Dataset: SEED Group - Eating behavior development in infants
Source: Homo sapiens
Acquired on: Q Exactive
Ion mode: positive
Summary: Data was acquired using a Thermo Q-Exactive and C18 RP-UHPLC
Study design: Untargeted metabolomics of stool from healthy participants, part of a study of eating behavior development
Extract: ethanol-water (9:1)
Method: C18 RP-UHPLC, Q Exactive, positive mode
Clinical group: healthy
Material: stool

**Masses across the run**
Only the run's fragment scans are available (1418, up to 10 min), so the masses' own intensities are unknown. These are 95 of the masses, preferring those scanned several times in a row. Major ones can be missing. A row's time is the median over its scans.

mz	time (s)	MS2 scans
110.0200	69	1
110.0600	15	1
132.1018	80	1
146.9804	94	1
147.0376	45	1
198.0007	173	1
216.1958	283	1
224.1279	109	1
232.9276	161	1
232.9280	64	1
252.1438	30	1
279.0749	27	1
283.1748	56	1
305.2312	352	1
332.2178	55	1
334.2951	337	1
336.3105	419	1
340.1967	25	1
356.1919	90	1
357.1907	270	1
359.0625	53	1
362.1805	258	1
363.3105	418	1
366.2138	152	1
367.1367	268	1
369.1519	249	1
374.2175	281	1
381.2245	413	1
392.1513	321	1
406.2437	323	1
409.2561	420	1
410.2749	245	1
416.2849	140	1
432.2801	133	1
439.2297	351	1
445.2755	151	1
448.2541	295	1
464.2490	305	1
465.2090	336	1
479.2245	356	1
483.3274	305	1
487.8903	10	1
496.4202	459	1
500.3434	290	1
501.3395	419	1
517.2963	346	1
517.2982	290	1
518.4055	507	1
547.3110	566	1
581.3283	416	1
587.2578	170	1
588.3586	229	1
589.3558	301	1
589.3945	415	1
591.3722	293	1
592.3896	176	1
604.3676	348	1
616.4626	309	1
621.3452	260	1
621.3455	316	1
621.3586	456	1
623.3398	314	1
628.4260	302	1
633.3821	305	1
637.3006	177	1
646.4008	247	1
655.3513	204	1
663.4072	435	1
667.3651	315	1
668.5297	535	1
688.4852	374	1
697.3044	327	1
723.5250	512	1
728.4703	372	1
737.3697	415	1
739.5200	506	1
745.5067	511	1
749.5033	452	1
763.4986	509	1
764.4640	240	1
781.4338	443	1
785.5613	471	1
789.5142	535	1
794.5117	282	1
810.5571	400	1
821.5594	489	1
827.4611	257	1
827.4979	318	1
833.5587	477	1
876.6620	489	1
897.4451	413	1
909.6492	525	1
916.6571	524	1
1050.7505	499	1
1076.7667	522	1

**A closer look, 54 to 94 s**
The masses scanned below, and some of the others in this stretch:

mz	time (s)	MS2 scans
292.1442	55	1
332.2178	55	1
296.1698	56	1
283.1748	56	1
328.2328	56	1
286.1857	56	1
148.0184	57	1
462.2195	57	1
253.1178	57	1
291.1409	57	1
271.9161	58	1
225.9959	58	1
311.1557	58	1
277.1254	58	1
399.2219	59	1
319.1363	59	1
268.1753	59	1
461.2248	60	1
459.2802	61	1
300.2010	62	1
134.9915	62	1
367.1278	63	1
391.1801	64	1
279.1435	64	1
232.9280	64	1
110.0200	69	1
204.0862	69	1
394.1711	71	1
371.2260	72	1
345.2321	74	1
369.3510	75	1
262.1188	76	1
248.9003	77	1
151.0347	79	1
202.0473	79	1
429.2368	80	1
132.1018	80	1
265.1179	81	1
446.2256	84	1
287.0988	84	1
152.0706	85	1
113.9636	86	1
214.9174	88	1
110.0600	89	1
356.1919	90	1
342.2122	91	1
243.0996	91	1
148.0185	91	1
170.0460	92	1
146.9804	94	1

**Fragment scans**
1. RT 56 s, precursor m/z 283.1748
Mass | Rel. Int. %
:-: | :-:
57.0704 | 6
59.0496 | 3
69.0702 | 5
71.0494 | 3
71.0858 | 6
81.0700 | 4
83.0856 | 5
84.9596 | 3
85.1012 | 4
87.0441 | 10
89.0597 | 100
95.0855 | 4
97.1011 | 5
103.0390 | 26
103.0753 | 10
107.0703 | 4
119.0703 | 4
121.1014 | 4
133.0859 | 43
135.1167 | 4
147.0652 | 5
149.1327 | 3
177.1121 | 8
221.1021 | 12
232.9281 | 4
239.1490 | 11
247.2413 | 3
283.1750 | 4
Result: Likely Hexaethylene glycol, OCCOCCOCCOCCOCCOCCO (C12H26O7, [M+H]+). Class: Organooxygen compounds.
Fragment ions:
- m/z 57.0704 C4H9+
- m/z 69.0702 C5H9+
- m/z 71.0858 C5H11+
- m/z 83.0856 C6H11+
- m/z 85.1012 C6H13+
- m/z 87.0441 C4H7O2+
- m/z 89.0597 C4H9O2+ from *CCOCCO
- m/z 95.0855 C7H11+
- m/z 97.1011 C7H13+
- m/z 103.0390 C4H7O3+
- m/z 103.0753 C5H11O2+
- m/z 107.0703 C4H11O3+ from *OCCOCCO
- m/z 147.0652 C6H11O4+
- m/z 177.1121 C8H17O4+ from *CCOCCOCCOCCO
- m/z 221.1021 C9H17O6+
- m/z 239.1490 C10H23O6+
- m/z 283.1750 C12H27O7+ precursor
Ranked candidates for C12H26O7 [M+H]+:
- Hexaethylene glycol, OCCOCCOCCOCCOCCOCCO 71%
- none of these 29%

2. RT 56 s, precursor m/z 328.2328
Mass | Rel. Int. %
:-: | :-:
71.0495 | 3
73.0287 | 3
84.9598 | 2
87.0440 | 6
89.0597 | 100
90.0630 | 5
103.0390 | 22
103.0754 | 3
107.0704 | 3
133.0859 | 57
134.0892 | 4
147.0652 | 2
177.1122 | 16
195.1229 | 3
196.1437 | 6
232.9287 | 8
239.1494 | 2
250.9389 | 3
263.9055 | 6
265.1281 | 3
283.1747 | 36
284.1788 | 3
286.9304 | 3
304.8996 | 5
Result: Ion C14H34NO7+, likely [M+NH4]+ of C14H30O7; structure open. Class: Organooxygen compounds.
Fragment ions:
- m/z 87.0440 C4H7O2+
- m/z 89.0597 C4H9O2+
- m/z 103.0390 C4H7O3+
- m/z 177.1122 C8H17O4+
- m/z 283.1747 C12H27O7+
Ranked candidates for C14H30O7 [M+NH4]+:
- CCOCCOCCOCCOCCOCCOCCO 38%
- CCC(O)COCCOCCOCCOCCOCCO 4%
- none of these 58%

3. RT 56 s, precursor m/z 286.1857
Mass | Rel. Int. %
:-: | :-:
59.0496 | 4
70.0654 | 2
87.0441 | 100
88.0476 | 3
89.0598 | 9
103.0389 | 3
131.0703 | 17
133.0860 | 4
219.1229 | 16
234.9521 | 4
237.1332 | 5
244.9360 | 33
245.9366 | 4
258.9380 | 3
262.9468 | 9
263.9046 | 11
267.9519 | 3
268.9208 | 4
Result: Ion formula probably C11H28NO7+.
Fragment ions:
- m/z 87.0441 C4H7O2+
- m/z 89.0598 C4H9O2+
- m/z 131.0703 C6H11O3+
- m/z 219.1229 C10H19O5+
- m/z 237.1332 C10H21O6+
Ranked candidates for C11H24O7 [M+NH4]+:
- COC(O)COCCOCCOCCOCCO 47%
- none of these 53%

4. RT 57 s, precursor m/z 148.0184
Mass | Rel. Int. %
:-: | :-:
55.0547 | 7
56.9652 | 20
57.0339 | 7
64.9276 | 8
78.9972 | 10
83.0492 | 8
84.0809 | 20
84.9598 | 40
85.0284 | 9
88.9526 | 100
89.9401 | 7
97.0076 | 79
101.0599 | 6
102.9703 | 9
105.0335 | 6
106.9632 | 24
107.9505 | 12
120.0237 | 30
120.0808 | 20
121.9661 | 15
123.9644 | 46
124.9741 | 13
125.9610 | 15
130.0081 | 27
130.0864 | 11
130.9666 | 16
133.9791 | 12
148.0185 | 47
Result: Neutral losses: H2O to 130.0081, CO to 120.0237. Low-mass fragments fit 85.0284 C4H5O2+, 57.0339 C3H5O+, 55.0547 C4H7+. Formula: undetermined. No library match.

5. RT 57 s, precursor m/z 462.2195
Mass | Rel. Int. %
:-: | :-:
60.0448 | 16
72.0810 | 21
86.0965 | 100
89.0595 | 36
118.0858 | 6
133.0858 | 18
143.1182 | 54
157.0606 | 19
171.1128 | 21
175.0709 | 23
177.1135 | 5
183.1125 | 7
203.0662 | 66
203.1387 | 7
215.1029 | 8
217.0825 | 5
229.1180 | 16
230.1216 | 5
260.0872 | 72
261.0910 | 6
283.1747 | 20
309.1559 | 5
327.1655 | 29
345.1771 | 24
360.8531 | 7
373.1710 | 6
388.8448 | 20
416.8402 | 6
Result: Ion C18H32N5O9+, likely [M+H]+ of C18H31N5O9; structure open. Class: Polypeptides.
Fragment ions:
- m/z 60.0448 C2H6NO+
- m/z 72.0810 C4H10N+
- m/z 86.0965 C5H12N+
- m/z 89.0595 C4H9O2+
- m/z 118.0858 C5H12NO2+
- m/z 143.1182 C7H15N2O+
- m/z 157.0606 C6H9N2O3+
- m/z 171.1128 C8H15N2O2+
- m/z 175.0709 C6H11N2O4+
- m/z 177.1135 C9H13N4+
- m/z 183.1125 C9H15N2O2+
- m/z 203.0662 C7H11N2O5+
- m/z 203.1387 C9H19N2O3+
- m/z 215.1029 C9H15N2O4+
- m/z 217.0825 C8H13N2O5+
- m/z 229.1180 C10H17N2O4+
- m/z 260.0872 C9H14N3O6+
- m/z 345.1771 C14H25N4O6+
- m/z 373.1710 C15H25N4O7+

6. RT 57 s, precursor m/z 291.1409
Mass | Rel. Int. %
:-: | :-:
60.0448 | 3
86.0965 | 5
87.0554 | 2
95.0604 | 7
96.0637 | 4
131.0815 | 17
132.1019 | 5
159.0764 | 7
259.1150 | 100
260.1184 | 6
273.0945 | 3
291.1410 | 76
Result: Neutral losses: CH4O to 259.1150. Low-mass fragments fit 131.0815 C5H11N2O2+, 95.0604 C5H7N2+, 86.0965 C5H12N+. Formula candidates: C9H19N6O5+ 0.18. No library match.

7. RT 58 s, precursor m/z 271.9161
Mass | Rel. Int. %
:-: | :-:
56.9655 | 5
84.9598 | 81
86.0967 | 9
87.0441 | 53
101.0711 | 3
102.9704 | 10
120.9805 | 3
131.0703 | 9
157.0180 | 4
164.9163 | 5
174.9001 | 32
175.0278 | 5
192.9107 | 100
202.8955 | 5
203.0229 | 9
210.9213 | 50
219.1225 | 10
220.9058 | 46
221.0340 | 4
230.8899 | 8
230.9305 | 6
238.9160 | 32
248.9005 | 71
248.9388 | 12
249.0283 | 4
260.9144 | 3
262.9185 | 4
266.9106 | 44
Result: Reads as inorganic or metal-containing ion.

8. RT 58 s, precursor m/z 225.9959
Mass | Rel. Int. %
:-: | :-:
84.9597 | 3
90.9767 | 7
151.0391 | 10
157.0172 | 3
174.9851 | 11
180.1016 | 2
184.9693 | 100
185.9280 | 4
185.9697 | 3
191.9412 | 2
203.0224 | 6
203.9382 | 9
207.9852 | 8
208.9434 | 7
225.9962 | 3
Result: Reads as inorganic or metal-containing ion.

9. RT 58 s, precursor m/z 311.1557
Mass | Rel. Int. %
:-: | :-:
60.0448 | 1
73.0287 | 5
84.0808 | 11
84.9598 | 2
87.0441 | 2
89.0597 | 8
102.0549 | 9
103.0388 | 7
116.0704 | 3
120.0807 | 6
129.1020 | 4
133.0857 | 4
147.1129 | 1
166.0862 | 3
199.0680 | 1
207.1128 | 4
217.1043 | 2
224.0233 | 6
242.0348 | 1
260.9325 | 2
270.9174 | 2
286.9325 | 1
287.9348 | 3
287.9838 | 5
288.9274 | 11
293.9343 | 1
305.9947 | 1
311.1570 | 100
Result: Low-mass fragments fit 120.0807 C8H10N+, 116.0704 C5H10NO2+, 103.0388 C4H7O3+, 102.0549 C4H8NO2+, 89.0597 C4H9O2+, 87.0441 C4H7O2+, 84.0808 C5H10N+, 73.0287 C3H5O2+, 60.0448 C2H6NO+. Formula: undetermined. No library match.

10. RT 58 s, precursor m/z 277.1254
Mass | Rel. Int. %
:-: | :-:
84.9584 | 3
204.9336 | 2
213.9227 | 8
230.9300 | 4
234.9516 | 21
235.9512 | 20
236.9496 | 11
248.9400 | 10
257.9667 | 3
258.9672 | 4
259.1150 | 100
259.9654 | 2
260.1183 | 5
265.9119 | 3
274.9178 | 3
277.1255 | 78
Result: Neutral losses: H2O to 259.1150. Formula candidates: C16H21O2S+ 0.21. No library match.

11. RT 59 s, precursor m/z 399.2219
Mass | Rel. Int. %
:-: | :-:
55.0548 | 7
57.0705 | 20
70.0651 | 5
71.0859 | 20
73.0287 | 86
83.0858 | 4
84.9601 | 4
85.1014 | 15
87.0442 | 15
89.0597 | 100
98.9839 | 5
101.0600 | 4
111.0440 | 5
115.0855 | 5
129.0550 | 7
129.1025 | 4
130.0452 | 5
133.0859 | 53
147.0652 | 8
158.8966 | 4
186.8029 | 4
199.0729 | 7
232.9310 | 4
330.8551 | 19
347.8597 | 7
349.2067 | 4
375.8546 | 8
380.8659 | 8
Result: Ion formula probably C17H35O10+.
Fragment ions:
- m/z 55.0548 C4H7+
- m/z 57.0705 C4H9+
- m/z 71.0859 C5H11+
- m/z 73.0287 C3H5O2+
- m/z 83.0858 C6H11+
- m/z 85.1014 C6H13+
- m/z 87.0442 C4H7O2+
- m/z 89.0597 C4H9O2+
- m/z 101.0600 C5H9O2+
- m/z 111.0440 C6H7O2+
- m/z 129.0550 C6H9O3+
- m/z 147.0652 C6H11O4+
Ranked candidates for C17H34O10 [M+H]+:
- O=C(O)CCOCCOCCOCCOCCOCCOCCOCCO 36%
- none of these 64%

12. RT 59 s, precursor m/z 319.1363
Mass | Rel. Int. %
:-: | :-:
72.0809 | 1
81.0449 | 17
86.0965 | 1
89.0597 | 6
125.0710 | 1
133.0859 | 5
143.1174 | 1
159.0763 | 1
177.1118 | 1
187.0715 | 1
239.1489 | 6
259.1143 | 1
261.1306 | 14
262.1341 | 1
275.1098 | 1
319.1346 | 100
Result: Low-mass fragments fit 159.0763 C6H11N2O3+, 89.0597 C4H9O2+, 81.0449 C4H5N2+. Formula: undetermined. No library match.

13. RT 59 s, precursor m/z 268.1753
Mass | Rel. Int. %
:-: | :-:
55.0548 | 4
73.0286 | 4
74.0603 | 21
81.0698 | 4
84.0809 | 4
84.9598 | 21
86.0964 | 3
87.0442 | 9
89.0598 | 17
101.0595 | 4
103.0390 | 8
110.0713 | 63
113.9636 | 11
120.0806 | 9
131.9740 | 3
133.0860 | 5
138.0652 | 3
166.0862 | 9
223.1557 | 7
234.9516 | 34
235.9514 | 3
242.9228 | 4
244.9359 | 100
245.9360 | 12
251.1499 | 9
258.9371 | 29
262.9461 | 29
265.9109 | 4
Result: Ion formula probably C11H26NO6+. This spectrum alone may not be enough to confirm it. Some main peaks are unassigned, so the spectrum may be mixed.

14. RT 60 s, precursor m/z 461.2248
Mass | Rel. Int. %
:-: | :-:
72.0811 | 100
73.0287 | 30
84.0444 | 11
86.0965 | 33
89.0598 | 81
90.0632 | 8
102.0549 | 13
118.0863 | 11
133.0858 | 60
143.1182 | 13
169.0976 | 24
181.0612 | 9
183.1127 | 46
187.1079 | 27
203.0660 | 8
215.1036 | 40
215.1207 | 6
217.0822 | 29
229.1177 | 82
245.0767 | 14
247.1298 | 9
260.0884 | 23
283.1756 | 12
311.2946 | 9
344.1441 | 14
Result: Ion C19H33N4O9+, likely [M+H]+ of C19H32N4O9; structure open. Class: Polypeptides.
Fragment ions:
- m/z 72.0811 C4H10N+
- m/z 73.0287 C3H5O2+
- m/z 84.0444 C4H6NO+
- m/z 86.0965 C5H12N+
- m/z 89.0598 C4H9O2+
- m/z 102.0549 C4H8NO2+
- m/z 118.0863 C5H12NO2+
- m/z 143.1182 C7H15N2O+
- m/z 169.0976 C8H13N2O2+
- m/z 181.0612 C8H9N2O3+
- m/z 183.1127 C9H15N2O2+
- m/z 187.1079 C8H15N2O3+
- m/z 203.0660 C7H11N2O5+
- m/z 215.1036 C9H15N2O4+
- m/z 217.0822 C8H13N2O5+
- m/z 229.1177 C10H17N2O4+
- m/z 245.0767 C9H13N2O6+
- m/z 247.1298 C10H19N2O5+
- m/z 260.0884 C9H14N3O6+
- m/z 344.1441 C14H22N3O7+

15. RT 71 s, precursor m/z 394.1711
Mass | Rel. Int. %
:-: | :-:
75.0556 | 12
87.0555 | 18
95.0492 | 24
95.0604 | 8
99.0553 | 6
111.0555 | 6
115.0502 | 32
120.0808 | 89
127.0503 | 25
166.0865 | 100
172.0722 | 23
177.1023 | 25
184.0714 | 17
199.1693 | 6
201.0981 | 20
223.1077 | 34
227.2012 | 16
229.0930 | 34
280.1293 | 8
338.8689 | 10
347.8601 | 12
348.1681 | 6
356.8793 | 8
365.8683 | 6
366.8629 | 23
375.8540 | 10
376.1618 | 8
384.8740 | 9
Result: Ion C17H24N5O6+, likely [M+H]+ of C17H23N5O6; structure open. Class: Polypeptides.
Fragment ions:
- m/z 75.0556 C2H7N2O+
- m/z 87.0555 C3H7N2O+
- m/z 95.0492 C6H7O+
- m/z 95.0604 C5H7N2+
- m/z 99.0553 C4H7N2O+
- m/z 111.0555 C5H7N2O+
- m/z 115.0502 C4H7N2O2+
- m/z 120.0808 C8H10N+
- m/z 127.0503 C5H7N2O2+
- m/z 166.0865 C9H12NO2+
- m/z 172.0722 C6H10N3O3+
- m/z 177.1023 C10H13N2O+
- m/z 184.0714 C7H10N3O3+
- m/z 201.0981 C7H13N4O3+
- m/z 223.1077 C11H15N2O3+
- m/z 229.0930 C8H13N4O4+
- m/z 280.1293 C13H18N3O4+
- m/z 348.1681 C16H22N5O4+
- m/z 376.1618 C17H22N5O5+
Ranked candidates for C17H23N5O6 [M+H]+:
- NCC(=O)NCC(=O)NCC(=O)NCC(=O)NC(Cc1ccccc1)C(=O)O (in silico) 22%
- none of these 78%

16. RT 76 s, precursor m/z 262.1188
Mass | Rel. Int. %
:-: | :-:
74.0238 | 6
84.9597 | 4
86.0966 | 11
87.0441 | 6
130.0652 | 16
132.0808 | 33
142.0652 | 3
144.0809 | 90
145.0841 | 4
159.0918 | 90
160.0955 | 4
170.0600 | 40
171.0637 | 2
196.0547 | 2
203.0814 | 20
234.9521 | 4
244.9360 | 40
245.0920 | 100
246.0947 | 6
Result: [M+H]+ of Trp-gly (C13H15N3O3); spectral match. NC(Cc1c[nH]c2ccccc12)C(=O)NCC(=O)O. Compound class: Organic acids and derivatives / Carboxylic acids and derivatives.
Fragment ions:
- m/z 74.0238 C2H4NO2+
- m/z 130.0652 C9H8N+ indolylmethyl (quinolinium)
- m/z 132.0808 C9H10N+ from *Cc1c[nH]c2ccccc12
- m/z 142.0652 C10H8N+
- m/z 144.0809 C10H10N+
- m/z 159.0918 C10H11N2+ tryptophan immonium
- m/z 170.0600 C11H8NO+
- m/z 203.0814 C11H11N2O2+
- m/z 245.0920 C13H13N2O3+

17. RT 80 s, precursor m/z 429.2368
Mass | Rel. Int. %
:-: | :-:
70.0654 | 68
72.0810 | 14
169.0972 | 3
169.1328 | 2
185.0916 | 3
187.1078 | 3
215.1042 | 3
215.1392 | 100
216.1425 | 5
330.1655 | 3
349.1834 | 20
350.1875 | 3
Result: Ion C19H33N4O7+, likely [M+H]+ of C19H32N4O7; structure open. Class: Polypeptides.
Fragment ions:
- m/z 70.0654 C4H8N+
- m/z 72.0810 C4H10N+
- m/z 215.1392 C10H19N2O3+
Ranked candidates for C19H32N4O7 [M+H]+:
- CC(C)C(N)C(=O)NC(CC(=O)O)C(=O)N1CCCC1C(=O)NC(C(=O)O)C(C)C (in silico) 22%
- none of these 78%

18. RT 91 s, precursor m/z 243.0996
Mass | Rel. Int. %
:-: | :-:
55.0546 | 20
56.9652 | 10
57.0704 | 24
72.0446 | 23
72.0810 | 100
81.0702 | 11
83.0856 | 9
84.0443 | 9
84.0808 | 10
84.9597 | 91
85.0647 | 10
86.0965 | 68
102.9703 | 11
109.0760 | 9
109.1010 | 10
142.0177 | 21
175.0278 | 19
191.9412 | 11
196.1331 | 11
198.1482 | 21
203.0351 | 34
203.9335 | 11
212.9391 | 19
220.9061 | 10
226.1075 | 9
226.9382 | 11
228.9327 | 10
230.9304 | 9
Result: Low-mass fragments fit 109.1010 C8H13+, 109.0760 C6H9N2+, 86.0965 C5H12N+, 84.0808 C5H10N+, 84.0443 C4H6NO+, 83.0856 C6H11+, 81.0702 C6H9+, 72.0810 C4H10N+, 72.0446 C3H6NO+, 57.0704 C4H9+, 55.0546 C4H7+. Formula: undetermined. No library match.

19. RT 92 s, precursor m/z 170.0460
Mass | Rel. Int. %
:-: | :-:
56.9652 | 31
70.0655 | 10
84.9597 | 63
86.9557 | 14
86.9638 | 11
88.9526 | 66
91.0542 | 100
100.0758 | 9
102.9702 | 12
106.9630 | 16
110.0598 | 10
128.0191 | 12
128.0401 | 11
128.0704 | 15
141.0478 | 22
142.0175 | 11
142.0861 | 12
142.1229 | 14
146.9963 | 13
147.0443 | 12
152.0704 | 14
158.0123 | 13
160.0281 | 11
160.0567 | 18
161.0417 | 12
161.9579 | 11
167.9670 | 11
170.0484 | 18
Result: Low-mass fragments fit 91.0542 C7H7+. Formula: undetermined. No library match.

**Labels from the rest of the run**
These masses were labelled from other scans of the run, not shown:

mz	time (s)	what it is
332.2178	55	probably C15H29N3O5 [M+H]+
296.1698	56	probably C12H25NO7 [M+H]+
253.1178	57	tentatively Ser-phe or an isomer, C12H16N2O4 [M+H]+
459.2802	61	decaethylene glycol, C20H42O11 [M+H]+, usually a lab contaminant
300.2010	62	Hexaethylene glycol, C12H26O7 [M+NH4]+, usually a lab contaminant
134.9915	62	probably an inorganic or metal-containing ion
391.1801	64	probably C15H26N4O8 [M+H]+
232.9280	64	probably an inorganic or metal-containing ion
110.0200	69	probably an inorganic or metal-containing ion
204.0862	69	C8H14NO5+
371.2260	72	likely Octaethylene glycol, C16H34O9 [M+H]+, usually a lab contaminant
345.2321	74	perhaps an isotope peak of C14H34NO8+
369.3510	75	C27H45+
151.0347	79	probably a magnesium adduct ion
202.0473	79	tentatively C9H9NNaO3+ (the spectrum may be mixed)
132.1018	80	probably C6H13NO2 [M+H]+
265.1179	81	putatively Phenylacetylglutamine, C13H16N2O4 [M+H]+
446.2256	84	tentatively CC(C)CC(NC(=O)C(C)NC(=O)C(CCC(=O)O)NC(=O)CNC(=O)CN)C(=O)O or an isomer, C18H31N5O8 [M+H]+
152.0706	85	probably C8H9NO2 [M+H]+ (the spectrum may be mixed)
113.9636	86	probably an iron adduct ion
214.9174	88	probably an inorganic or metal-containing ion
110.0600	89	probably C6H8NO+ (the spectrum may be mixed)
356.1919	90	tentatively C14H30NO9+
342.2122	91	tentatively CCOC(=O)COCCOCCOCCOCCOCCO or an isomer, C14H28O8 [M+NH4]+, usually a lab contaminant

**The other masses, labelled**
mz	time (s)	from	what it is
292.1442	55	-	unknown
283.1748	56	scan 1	likely Hexaethylene glycol, C12H26O7 [M+H]+, usually a lab contaminant
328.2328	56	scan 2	probably C14H30O7 [M+NH4]+
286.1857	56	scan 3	tentatively C11H28NO7+
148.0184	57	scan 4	unknown
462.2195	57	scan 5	probably C18H31N5O9 [M+H]+
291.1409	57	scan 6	unknown
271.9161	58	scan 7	probably an inorganic or metal-containing ion
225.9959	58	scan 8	probably an inorganic or metal-containing ion
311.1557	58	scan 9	unknown
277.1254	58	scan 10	unknown
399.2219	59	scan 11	tentatively C17H35O10+
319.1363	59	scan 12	unknown
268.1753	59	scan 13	tentatively C11H26NO6+ (the spectrum may be mixed)
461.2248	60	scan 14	probably C19H32N4O9 [M+H]+
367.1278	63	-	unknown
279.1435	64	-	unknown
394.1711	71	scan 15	probably C17H23N5O6 [M+H]+
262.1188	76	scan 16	putatively Trp-gly, C13H15N3O3 [M+H]+
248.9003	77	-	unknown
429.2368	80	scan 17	probably C19H32N4O7 [M+H]+
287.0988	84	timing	probably [M+Na]+ of the molecule that gives 265.1179 (putatively Phenylacetylglutamine)
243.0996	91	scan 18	unknown
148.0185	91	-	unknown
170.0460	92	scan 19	unknown
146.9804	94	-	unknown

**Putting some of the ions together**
- At 81 s, 2 masses probably come from one molecule, putatively Phenylacetylglutamine (C13H16N2O4): 265.1179 [M+H]+ and 287.0988 [M+Na]+.